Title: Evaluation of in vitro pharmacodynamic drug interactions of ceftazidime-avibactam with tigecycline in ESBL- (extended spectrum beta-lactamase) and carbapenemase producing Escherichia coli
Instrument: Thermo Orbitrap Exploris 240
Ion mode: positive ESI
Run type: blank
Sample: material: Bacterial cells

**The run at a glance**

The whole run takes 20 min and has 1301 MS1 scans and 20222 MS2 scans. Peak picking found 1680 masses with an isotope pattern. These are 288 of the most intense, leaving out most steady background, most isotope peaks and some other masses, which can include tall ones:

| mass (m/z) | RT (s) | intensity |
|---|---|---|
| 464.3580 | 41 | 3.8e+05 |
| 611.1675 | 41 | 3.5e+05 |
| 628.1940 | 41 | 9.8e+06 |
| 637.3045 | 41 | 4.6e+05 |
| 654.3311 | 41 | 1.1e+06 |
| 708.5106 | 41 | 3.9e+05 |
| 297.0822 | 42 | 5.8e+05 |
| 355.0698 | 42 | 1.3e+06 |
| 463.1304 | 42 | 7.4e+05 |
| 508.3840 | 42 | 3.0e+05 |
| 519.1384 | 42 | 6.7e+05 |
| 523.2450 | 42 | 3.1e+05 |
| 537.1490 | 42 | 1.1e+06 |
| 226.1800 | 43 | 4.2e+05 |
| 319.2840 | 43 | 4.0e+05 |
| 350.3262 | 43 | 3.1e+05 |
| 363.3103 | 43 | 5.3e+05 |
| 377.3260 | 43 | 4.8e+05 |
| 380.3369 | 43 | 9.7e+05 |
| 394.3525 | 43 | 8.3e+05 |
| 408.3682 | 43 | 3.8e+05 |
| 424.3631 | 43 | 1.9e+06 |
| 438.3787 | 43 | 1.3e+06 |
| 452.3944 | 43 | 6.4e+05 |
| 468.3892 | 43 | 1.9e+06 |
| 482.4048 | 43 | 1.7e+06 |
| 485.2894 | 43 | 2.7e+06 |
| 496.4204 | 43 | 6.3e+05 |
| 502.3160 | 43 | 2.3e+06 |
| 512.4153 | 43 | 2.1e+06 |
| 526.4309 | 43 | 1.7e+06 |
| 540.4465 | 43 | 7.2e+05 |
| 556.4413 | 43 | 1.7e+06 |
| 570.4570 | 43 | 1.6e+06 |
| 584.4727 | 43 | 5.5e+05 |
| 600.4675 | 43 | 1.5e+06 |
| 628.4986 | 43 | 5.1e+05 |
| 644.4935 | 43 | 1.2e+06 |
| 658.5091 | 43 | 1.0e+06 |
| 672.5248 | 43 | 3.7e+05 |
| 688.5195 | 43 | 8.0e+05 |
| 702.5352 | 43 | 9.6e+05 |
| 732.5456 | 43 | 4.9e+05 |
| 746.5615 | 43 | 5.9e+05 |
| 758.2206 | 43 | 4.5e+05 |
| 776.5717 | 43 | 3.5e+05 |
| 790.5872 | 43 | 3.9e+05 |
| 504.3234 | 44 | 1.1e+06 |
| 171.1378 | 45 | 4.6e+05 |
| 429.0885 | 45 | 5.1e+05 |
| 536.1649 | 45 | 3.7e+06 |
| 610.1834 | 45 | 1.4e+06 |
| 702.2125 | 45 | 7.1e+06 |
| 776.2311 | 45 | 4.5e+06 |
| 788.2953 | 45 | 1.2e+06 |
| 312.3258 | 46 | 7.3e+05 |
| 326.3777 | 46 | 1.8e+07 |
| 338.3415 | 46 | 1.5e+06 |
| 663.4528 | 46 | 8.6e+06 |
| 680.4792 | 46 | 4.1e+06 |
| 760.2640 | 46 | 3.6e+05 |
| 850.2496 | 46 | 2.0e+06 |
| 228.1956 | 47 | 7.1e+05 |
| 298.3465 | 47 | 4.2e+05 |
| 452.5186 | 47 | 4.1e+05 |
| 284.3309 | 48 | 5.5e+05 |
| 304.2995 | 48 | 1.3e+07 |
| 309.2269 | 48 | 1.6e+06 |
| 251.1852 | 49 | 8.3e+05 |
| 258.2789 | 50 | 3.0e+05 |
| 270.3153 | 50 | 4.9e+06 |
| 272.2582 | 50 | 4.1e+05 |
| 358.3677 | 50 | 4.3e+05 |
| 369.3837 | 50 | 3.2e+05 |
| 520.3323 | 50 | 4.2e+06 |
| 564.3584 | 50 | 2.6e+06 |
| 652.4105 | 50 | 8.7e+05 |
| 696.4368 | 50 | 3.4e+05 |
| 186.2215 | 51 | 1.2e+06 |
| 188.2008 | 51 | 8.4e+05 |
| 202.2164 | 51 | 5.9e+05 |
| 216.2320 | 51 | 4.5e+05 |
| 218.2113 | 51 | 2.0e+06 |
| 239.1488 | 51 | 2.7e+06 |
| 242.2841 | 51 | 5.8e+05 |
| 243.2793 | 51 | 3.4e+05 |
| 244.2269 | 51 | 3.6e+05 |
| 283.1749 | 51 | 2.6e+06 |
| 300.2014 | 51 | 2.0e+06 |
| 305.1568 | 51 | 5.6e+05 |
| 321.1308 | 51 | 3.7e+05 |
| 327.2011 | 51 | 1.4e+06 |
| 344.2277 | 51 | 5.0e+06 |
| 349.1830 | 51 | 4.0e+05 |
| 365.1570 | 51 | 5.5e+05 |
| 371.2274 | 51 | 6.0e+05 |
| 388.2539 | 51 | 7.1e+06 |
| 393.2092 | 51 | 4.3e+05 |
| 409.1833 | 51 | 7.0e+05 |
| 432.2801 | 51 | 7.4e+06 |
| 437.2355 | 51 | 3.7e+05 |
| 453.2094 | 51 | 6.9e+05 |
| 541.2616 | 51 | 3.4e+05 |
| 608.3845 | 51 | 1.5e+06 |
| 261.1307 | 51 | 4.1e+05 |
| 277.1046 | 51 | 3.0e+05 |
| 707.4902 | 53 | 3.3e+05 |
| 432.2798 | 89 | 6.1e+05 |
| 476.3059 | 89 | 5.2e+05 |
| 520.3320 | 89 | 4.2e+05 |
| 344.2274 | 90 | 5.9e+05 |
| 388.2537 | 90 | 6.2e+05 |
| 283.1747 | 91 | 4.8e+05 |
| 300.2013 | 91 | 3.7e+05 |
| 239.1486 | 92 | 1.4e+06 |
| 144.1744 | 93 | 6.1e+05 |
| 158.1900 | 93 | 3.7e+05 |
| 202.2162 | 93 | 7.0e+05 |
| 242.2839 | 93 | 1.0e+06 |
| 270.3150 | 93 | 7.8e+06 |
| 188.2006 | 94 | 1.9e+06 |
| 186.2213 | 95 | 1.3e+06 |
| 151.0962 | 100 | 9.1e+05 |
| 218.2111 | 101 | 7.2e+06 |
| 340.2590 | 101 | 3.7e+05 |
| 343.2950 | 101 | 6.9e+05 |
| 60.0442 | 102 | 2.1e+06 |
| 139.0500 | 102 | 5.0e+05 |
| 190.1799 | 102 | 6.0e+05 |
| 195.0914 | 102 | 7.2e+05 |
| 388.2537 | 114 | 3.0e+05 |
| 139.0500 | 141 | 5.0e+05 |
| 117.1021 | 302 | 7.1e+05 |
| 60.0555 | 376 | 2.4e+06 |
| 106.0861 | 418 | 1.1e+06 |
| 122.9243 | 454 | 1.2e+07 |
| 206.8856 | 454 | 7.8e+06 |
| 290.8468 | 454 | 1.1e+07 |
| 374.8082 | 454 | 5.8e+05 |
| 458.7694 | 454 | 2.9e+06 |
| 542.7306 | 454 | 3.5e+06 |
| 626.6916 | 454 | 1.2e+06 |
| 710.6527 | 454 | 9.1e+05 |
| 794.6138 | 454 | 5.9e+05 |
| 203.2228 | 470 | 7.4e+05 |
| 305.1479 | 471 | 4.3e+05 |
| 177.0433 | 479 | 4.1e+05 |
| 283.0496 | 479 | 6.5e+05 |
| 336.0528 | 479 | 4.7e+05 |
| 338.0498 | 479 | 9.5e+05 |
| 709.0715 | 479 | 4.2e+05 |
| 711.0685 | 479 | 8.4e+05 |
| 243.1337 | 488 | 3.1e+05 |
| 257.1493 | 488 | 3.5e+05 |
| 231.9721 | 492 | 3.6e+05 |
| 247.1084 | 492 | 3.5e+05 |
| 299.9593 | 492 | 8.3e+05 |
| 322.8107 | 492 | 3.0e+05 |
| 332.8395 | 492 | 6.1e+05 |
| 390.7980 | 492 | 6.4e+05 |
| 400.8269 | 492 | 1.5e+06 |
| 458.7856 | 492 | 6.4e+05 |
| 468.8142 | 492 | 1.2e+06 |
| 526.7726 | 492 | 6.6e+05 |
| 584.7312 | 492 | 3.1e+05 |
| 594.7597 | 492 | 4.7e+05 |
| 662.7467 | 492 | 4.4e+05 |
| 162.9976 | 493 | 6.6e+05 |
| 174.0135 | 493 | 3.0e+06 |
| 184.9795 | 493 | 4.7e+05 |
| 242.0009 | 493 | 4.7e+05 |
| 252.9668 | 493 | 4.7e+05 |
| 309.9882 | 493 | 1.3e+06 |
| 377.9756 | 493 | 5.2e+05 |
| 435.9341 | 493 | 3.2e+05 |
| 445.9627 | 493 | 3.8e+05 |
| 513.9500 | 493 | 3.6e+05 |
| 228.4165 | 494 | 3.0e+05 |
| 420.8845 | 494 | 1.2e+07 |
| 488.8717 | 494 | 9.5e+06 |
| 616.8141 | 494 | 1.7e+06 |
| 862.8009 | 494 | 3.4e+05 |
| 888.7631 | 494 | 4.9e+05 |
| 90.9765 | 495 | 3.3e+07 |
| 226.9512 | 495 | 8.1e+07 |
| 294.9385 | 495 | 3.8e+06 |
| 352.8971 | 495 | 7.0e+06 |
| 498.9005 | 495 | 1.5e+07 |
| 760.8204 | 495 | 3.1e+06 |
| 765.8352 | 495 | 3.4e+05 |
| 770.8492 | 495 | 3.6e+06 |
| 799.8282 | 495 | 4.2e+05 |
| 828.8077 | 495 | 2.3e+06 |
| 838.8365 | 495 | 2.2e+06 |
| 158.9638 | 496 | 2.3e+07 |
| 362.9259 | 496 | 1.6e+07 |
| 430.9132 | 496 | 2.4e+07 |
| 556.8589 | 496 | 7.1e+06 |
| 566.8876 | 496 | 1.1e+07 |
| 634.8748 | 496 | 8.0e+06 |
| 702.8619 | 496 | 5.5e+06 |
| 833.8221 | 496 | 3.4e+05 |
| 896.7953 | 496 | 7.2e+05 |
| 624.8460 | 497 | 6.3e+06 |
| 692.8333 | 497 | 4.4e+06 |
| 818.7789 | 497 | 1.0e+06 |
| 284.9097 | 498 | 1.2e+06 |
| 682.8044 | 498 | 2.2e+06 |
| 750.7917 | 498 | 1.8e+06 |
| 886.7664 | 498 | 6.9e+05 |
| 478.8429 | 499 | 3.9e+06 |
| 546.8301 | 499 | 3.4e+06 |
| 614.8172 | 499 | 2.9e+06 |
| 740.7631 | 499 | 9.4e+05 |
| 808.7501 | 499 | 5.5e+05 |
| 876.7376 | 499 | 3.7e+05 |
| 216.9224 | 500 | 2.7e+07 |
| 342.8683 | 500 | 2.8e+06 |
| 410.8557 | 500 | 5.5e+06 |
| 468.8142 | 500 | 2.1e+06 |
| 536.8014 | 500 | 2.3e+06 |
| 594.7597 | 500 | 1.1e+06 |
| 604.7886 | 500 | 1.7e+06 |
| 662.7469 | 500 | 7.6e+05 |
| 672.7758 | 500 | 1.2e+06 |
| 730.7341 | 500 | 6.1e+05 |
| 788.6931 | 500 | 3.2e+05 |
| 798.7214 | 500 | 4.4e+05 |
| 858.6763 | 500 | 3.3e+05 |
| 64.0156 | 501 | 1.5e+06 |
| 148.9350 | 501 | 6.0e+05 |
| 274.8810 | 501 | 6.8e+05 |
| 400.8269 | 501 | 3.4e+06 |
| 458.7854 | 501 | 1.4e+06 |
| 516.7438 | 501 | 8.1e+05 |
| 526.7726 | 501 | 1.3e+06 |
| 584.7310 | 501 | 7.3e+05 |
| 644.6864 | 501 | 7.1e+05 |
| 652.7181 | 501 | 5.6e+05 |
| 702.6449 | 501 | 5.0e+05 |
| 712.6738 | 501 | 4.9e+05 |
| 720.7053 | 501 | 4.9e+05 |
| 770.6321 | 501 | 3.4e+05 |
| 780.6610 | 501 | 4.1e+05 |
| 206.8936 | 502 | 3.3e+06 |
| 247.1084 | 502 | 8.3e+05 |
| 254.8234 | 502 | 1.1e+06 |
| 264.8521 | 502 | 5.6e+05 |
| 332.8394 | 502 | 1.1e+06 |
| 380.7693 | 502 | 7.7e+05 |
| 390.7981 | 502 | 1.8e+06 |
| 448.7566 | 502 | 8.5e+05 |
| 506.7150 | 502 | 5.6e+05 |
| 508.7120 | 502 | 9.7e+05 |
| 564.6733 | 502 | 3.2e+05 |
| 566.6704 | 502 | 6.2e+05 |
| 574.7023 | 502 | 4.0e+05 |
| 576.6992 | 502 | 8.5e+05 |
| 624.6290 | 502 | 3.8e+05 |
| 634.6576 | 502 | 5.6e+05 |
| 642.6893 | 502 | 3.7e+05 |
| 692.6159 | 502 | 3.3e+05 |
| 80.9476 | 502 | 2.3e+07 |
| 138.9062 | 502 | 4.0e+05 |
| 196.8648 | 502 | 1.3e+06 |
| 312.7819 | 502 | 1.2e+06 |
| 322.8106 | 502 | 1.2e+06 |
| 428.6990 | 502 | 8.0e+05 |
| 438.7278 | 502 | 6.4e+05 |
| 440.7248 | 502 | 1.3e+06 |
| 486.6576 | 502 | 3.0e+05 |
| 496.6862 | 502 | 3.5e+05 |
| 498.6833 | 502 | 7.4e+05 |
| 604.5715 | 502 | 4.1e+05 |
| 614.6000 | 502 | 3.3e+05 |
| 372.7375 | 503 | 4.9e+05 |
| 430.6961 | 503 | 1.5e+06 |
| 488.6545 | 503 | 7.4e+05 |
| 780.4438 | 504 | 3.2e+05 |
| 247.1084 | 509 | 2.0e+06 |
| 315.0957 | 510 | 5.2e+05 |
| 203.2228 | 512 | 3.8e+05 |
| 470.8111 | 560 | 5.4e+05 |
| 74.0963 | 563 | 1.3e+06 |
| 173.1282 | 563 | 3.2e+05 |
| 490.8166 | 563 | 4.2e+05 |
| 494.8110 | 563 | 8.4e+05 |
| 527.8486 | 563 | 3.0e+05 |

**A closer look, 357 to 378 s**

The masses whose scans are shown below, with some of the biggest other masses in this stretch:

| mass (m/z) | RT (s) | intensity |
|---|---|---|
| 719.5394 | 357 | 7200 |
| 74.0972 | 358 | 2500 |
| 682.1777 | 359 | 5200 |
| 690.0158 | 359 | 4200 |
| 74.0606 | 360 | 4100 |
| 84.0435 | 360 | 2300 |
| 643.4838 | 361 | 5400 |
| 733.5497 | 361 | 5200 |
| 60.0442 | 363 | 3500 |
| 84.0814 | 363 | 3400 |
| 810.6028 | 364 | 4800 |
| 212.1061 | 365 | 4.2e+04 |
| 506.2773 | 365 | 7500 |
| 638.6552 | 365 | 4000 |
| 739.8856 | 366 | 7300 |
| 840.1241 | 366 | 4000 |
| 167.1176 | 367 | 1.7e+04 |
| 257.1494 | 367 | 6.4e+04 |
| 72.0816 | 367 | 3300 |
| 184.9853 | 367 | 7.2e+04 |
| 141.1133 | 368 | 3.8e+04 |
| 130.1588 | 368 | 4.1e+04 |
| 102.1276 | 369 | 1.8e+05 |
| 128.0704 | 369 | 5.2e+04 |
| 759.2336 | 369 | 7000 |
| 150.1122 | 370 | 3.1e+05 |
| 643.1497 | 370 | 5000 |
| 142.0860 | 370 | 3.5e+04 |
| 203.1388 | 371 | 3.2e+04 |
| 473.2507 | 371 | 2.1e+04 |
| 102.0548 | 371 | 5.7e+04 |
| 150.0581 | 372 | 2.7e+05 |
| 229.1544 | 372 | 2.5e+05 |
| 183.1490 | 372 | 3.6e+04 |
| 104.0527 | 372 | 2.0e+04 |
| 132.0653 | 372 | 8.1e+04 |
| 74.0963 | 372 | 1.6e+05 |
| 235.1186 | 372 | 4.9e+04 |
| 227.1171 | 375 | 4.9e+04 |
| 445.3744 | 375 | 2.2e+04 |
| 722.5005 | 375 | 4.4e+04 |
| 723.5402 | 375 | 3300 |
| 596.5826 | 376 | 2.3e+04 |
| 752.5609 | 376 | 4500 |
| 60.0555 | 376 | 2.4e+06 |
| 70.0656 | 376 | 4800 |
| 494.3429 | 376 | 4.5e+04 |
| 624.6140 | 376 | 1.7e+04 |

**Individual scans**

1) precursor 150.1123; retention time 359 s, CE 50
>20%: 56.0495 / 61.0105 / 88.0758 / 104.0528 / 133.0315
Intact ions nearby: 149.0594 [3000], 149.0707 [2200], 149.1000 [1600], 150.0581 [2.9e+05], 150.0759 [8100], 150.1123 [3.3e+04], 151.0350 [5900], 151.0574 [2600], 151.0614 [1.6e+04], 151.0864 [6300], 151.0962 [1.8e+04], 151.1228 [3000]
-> The ion is C6H16NO3+. Much of the strong signal is not assigned to this ion. The spectrum may be mixed.

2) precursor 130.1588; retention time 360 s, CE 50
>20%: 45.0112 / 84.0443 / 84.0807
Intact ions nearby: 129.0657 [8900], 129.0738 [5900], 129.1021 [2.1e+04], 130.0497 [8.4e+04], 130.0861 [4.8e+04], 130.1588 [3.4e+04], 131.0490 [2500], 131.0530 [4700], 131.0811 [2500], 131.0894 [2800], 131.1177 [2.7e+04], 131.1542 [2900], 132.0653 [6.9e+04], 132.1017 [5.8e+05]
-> Ion formula probably C8H20N+. Much of the strong signal is not assigned to this ion. The spectrum may be mixed.

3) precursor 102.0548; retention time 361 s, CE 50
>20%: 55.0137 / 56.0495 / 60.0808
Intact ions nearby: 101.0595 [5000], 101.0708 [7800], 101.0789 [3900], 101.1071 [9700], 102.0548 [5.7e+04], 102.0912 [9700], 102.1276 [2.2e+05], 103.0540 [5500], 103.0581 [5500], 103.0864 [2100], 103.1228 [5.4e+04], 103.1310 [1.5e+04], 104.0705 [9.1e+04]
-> Likely formula C4H7NO2 ([M+H]+, ion C4H8NO2+). The spectrum may be mixed.

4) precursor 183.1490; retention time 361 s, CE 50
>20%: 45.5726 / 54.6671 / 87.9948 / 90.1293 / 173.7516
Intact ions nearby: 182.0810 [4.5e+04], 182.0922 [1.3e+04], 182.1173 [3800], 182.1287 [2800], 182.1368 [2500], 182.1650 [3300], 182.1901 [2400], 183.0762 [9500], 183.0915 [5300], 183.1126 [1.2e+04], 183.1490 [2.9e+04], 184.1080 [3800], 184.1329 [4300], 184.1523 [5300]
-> The ion is C10H19N2O+. A better scan would help confirm this. Much of the strong signal is not assigned to this ion.

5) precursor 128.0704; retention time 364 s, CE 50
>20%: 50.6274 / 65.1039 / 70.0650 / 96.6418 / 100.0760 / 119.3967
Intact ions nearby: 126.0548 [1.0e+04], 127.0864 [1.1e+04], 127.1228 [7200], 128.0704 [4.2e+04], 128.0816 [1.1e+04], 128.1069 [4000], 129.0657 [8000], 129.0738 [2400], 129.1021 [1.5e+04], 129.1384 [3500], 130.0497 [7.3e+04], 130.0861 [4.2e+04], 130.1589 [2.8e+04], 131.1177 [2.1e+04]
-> The ion is C6H10NO2+. Much of the strong signal is not assigned to this ion.

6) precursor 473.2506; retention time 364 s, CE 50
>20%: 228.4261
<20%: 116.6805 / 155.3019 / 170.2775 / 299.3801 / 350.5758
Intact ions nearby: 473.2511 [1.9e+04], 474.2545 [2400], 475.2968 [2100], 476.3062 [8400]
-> Ion formula probably C22H42KO8+. This ion alone may not settle the call. Much of the strong signal is not assigned to this ion.

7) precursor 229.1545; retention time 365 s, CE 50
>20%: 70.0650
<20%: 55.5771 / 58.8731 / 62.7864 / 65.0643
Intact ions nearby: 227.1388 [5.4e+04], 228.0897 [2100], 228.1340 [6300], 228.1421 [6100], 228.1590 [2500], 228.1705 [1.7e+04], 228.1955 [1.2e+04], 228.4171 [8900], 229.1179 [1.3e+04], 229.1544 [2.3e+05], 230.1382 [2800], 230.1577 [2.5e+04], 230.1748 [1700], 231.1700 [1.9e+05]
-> The ion is C11H21N2O3+. A better scan would help confirm this.
Fragment ions: m/z 70.0650 C4H8N+

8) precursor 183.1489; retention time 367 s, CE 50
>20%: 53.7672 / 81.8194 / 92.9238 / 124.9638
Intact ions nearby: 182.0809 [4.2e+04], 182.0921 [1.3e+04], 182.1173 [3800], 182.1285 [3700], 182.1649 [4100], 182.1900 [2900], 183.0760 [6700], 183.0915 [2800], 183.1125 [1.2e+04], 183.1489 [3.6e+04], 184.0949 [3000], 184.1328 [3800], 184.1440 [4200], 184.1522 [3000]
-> The ion is C10H19N2O+. A better scan would help confirm this. Much of the strong signal is not assigned to this ion.

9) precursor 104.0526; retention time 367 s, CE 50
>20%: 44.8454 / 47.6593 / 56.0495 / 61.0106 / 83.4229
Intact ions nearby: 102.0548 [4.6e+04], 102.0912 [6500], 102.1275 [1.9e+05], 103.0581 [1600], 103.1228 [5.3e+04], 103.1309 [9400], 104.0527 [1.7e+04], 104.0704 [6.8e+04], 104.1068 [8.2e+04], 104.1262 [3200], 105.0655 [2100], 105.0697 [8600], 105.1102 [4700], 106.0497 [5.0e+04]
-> The ion is C4H10NS+. May be an in-source fragment. The spectrum may be mixed.
Fragment ions: m/z 56.0495 C3H6N+ (loss of CH4S); m/z 61.0106 C2H5S+ (loss of C2H5N)

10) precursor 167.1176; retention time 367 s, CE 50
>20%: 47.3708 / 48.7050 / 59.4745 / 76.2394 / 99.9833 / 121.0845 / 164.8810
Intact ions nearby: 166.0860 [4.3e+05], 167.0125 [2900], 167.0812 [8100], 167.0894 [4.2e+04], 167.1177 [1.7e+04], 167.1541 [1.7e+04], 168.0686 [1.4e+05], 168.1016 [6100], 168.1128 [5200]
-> Ion formula probably C9H15N2O+. This ion alone may not settle the call. Much of the strong signal is not assigned to this ion. The spectrum may be mixed.

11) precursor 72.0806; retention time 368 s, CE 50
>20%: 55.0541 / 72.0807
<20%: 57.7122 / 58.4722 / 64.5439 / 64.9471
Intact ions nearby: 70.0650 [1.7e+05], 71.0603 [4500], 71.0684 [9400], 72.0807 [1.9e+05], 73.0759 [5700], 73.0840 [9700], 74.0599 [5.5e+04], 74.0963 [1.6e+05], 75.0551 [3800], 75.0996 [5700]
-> The ion is C4H10N+. A better scan would help confirm this.
Fragment ions: m/z 55.0541 C4H7+ (loss of NH3); m/z 72.0807 C4H10N+ precursor

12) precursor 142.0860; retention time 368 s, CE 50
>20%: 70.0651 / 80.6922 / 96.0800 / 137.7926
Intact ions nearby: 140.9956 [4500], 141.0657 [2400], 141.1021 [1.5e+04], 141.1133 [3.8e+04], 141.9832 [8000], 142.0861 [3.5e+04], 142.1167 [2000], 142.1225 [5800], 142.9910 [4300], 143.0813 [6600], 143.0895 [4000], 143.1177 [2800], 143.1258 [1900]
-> The ion is C7H12NO2+.
Ranked candidates for C7H11NO2 [M+H]+: 0.14 CC1OC(=O)C2CCCN12; 0.86 other
Fragment ions: m/z 70.0651 C4H8N+ (loss of C3H4O2); m/z 96.0800 C6H10N+ (loss of CH2O2)

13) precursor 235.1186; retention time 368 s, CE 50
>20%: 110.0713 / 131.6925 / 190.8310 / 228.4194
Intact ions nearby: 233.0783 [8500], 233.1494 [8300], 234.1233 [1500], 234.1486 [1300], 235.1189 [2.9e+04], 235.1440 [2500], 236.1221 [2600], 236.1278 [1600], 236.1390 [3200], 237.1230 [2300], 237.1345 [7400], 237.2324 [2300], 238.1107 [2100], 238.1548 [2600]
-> The ion is C11H15N4O2+. A better scan would help confirm this. Much of the strong signal is not assigned to this ion.

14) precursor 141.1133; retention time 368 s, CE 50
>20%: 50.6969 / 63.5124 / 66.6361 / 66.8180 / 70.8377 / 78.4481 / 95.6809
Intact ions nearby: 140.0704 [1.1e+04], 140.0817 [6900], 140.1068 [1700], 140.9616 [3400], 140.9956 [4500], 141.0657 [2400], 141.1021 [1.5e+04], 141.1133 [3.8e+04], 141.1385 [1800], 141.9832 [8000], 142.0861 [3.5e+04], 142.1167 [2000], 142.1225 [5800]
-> The ion is C6H13N4+. A better scan would help confirm this. Much of the strong signal is not assigned to this ion.

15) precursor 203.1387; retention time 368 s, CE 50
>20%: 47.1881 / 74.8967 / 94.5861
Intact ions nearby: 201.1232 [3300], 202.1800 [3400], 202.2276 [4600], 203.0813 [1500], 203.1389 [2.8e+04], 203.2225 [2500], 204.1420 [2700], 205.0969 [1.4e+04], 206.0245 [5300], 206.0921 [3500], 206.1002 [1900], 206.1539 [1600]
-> The ion is C9H19N2O3+. A better scan would help confirm this. Much of the strong signal is not assigned to this ion.

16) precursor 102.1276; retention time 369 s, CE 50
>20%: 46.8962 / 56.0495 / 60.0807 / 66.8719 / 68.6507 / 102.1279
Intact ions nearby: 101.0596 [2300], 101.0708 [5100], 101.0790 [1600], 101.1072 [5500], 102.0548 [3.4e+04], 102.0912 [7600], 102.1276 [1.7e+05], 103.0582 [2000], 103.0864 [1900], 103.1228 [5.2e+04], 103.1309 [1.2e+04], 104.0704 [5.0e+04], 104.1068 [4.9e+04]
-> The ion is C6H16N+. A better scan would help confirm this.

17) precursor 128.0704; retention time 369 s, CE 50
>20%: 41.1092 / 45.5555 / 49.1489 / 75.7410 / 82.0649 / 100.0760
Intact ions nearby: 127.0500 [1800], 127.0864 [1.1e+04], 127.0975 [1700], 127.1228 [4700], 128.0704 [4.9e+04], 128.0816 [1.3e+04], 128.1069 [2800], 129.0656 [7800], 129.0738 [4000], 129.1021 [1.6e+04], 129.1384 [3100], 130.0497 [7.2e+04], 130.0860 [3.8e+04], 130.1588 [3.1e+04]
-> The ion is C6H10NO2+. A better scan would help confirm this. Much of the strong signal is not assigned to this ion.

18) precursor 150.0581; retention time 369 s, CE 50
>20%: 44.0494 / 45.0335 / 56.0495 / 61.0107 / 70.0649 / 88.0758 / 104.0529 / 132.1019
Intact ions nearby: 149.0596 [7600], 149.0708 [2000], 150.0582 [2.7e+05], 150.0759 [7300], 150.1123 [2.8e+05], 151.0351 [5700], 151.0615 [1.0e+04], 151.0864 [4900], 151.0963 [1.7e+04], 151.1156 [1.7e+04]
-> The ion is C5H12NO2S+. The spectrum may be mixed.
Fragment ions: m/z 44.0494 C2H6N+; m/z 45.0335 C2H5O+; m/z 56.0495 C3H6N+ (loss of C2H6O2S); m/z 61.0107 C2H5S+ (loss of C3H7NO2); m/z 70.0649 C4H8N+ (loss of CH4O2S); m/z 88.0758 C4H10NO+ (loss of CH2OS); m/z 104.0529 C4H10NS+ (loss of CH2O2)

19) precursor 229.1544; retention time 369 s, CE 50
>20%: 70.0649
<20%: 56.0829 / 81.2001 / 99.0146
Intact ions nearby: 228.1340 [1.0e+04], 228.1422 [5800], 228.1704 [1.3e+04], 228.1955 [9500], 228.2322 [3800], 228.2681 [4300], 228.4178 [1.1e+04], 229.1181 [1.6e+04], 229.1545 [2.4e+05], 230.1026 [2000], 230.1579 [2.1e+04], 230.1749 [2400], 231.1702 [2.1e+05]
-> Ion formula probably C11H21N2O3+.
Fragment ions: m/z 70.0649 C4H8N+

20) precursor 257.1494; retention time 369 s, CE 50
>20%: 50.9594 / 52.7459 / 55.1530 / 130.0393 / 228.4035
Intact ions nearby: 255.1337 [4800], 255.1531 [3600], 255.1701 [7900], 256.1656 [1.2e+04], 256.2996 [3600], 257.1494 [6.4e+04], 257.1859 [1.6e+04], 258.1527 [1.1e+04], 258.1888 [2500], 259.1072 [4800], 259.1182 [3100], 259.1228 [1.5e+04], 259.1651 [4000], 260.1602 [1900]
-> The ion is C12H21N2O4+. A better scan would help confirm this. Much of the strong signal is not assigned to this ion.

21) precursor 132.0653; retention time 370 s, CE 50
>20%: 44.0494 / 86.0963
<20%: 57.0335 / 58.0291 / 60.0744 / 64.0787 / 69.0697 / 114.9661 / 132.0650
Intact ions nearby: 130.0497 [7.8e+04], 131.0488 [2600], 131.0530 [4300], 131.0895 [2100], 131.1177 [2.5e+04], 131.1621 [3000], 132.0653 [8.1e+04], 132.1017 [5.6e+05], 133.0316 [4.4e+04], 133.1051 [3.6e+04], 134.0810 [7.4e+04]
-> The ion is C5H10NO3+. Much of the strong signal is not assigned to this ion. The spectrum may be mixed.

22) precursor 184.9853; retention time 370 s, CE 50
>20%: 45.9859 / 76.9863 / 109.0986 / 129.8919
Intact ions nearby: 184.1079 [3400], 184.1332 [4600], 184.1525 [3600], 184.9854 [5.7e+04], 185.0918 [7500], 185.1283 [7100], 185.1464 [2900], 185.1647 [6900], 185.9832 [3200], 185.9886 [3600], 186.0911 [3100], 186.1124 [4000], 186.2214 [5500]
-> Likely inorganic or metal-containing ion.

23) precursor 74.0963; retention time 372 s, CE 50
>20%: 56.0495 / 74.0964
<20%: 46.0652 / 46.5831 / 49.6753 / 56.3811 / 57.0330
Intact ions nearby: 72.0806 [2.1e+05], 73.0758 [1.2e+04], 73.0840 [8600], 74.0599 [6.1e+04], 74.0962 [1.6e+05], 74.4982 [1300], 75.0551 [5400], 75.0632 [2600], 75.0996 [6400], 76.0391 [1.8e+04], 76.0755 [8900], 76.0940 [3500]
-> The ion is C4H12N+.

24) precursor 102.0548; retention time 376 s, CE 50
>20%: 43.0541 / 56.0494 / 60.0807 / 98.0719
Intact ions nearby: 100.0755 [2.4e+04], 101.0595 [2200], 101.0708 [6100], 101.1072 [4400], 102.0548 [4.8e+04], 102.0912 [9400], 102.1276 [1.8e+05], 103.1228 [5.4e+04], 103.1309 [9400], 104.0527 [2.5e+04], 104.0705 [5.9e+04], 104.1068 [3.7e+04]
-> Likely formula C4H7NO2 ([M+H]+, ion C4H8NO2+). The spectrum may be mixed.
Ranked candidates for C4H7NO2 [M+H]+: 0.09 Homoserine lactone, NC1CCOC1=O; 0.04 2-aminobut-3-enoic acid, C=CC(N)C(=O)O; 0.87 other
Fragment ions: m/z 43.0541 C3H7+ (loss of CHNO2); m/z 56.0494 C3H6N+ (loss of CH2O2)

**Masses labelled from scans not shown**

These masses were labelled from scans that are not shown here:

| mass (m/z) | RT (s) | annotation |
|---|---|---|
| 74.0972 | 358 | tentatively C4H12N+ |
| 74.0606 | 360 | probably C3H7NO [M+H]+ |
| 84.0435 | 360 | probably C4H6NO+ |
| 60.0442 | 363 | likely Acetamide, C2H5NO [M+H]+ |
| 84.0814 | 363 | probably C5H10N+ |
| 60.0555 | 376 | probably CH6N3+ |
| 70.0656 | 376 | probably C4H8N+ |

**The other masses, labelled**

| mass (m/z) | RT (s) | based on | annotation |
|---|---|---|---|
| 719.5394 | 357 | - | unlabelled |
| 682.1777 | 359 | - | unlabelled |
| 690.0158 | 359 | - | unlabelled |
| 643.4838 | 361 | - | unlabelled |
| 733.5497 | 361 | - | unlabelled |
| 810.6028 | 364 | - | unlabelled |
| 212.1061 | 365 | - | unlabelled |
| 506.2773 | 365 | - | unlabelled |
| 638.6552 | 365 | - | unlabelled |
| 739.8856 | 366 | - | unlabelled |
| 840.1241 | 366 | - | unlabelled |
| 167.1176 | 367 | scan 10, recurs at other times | tentatively C9H15N2O+ (the spectrum may be mixed) (perhaps background, or a peak's tail) |
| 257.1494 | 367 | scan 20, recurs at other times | probably C12H21N2O4+ (the spectrum may be mixed) (perhaps background, or a peak's tail) |
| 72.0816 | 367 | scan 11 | probably C4H10N+ |
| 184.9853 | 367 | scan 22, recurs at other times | probably an inorganic or metal-containing ion (perhaps background, or a peak's tail) |
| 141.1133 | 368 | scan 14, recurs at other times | probably C6H13N4+ (the spectrum may be mixed) (perhaps background, or a peak's tail) |
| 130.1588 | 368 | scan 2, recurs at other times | tentatively C8H20N+ (the spectrum may be mixed) (perhaps background, or a peak's tail) |
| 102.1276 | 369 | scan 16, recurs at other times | probably C6H16N+ (perhaps background, or a peak's tail) |
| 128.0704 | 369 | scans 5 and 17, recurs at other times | probably C6H10NO2+ (the spectrum may be mixed) (perhaps background, or a peak's tail) |
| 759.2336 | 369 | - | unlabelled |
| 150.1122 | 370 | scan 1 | probably C6H16NO3+ (the spectrum may be mixed) |
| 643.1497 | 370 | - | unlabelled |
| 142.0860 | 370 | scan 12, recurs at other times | C7H12NO2+ (perhaps background, or a peak's tail) |
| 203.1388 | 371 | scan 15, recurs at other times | probably C9H19N2O3+ (the spectrum may be mixed) (perhaps background, or a peak's tail) |
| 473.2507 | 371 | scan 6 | tentatively C22H42KO8+ (the spectrum may be mixed) |
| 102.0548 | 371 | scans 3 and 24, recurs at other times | probably C4H7NO2 [M+H]+ (the spectrum may be mixed) (perhaps background, or a peak's tail) |
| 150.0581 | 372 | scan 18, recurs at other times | C5H12NO2S+ (the spectrum may be mixed) (perhaps background, or a peak's tail) |
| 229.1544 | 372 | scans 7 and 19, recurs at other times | probably C11H21N2O3+ (perhaps background, or a peak's tail) |
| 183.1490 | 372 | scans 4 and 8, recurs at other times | probably C10H19N2O+ (the spectrum may be mixed) (perhaps background, or a peak's tail) |
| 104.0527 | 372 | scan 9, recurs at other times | C4H10NS+ (the spectrum may be mixed) (perhaps background, or a peak's tail) |
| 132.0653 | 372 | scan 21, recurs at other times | probably C5H10NO3+ (the spectrum may be mixed) (perhaps background, or a peak's tail) |
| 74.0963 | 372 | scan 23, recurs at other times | probably C4H12N+ (perhaps background, or a peak's tail) |
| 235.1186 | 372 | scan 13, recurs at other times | probably C11H15N4O2+ (the spectrum may be mixed) (perhaps background, or a peak's tail) |
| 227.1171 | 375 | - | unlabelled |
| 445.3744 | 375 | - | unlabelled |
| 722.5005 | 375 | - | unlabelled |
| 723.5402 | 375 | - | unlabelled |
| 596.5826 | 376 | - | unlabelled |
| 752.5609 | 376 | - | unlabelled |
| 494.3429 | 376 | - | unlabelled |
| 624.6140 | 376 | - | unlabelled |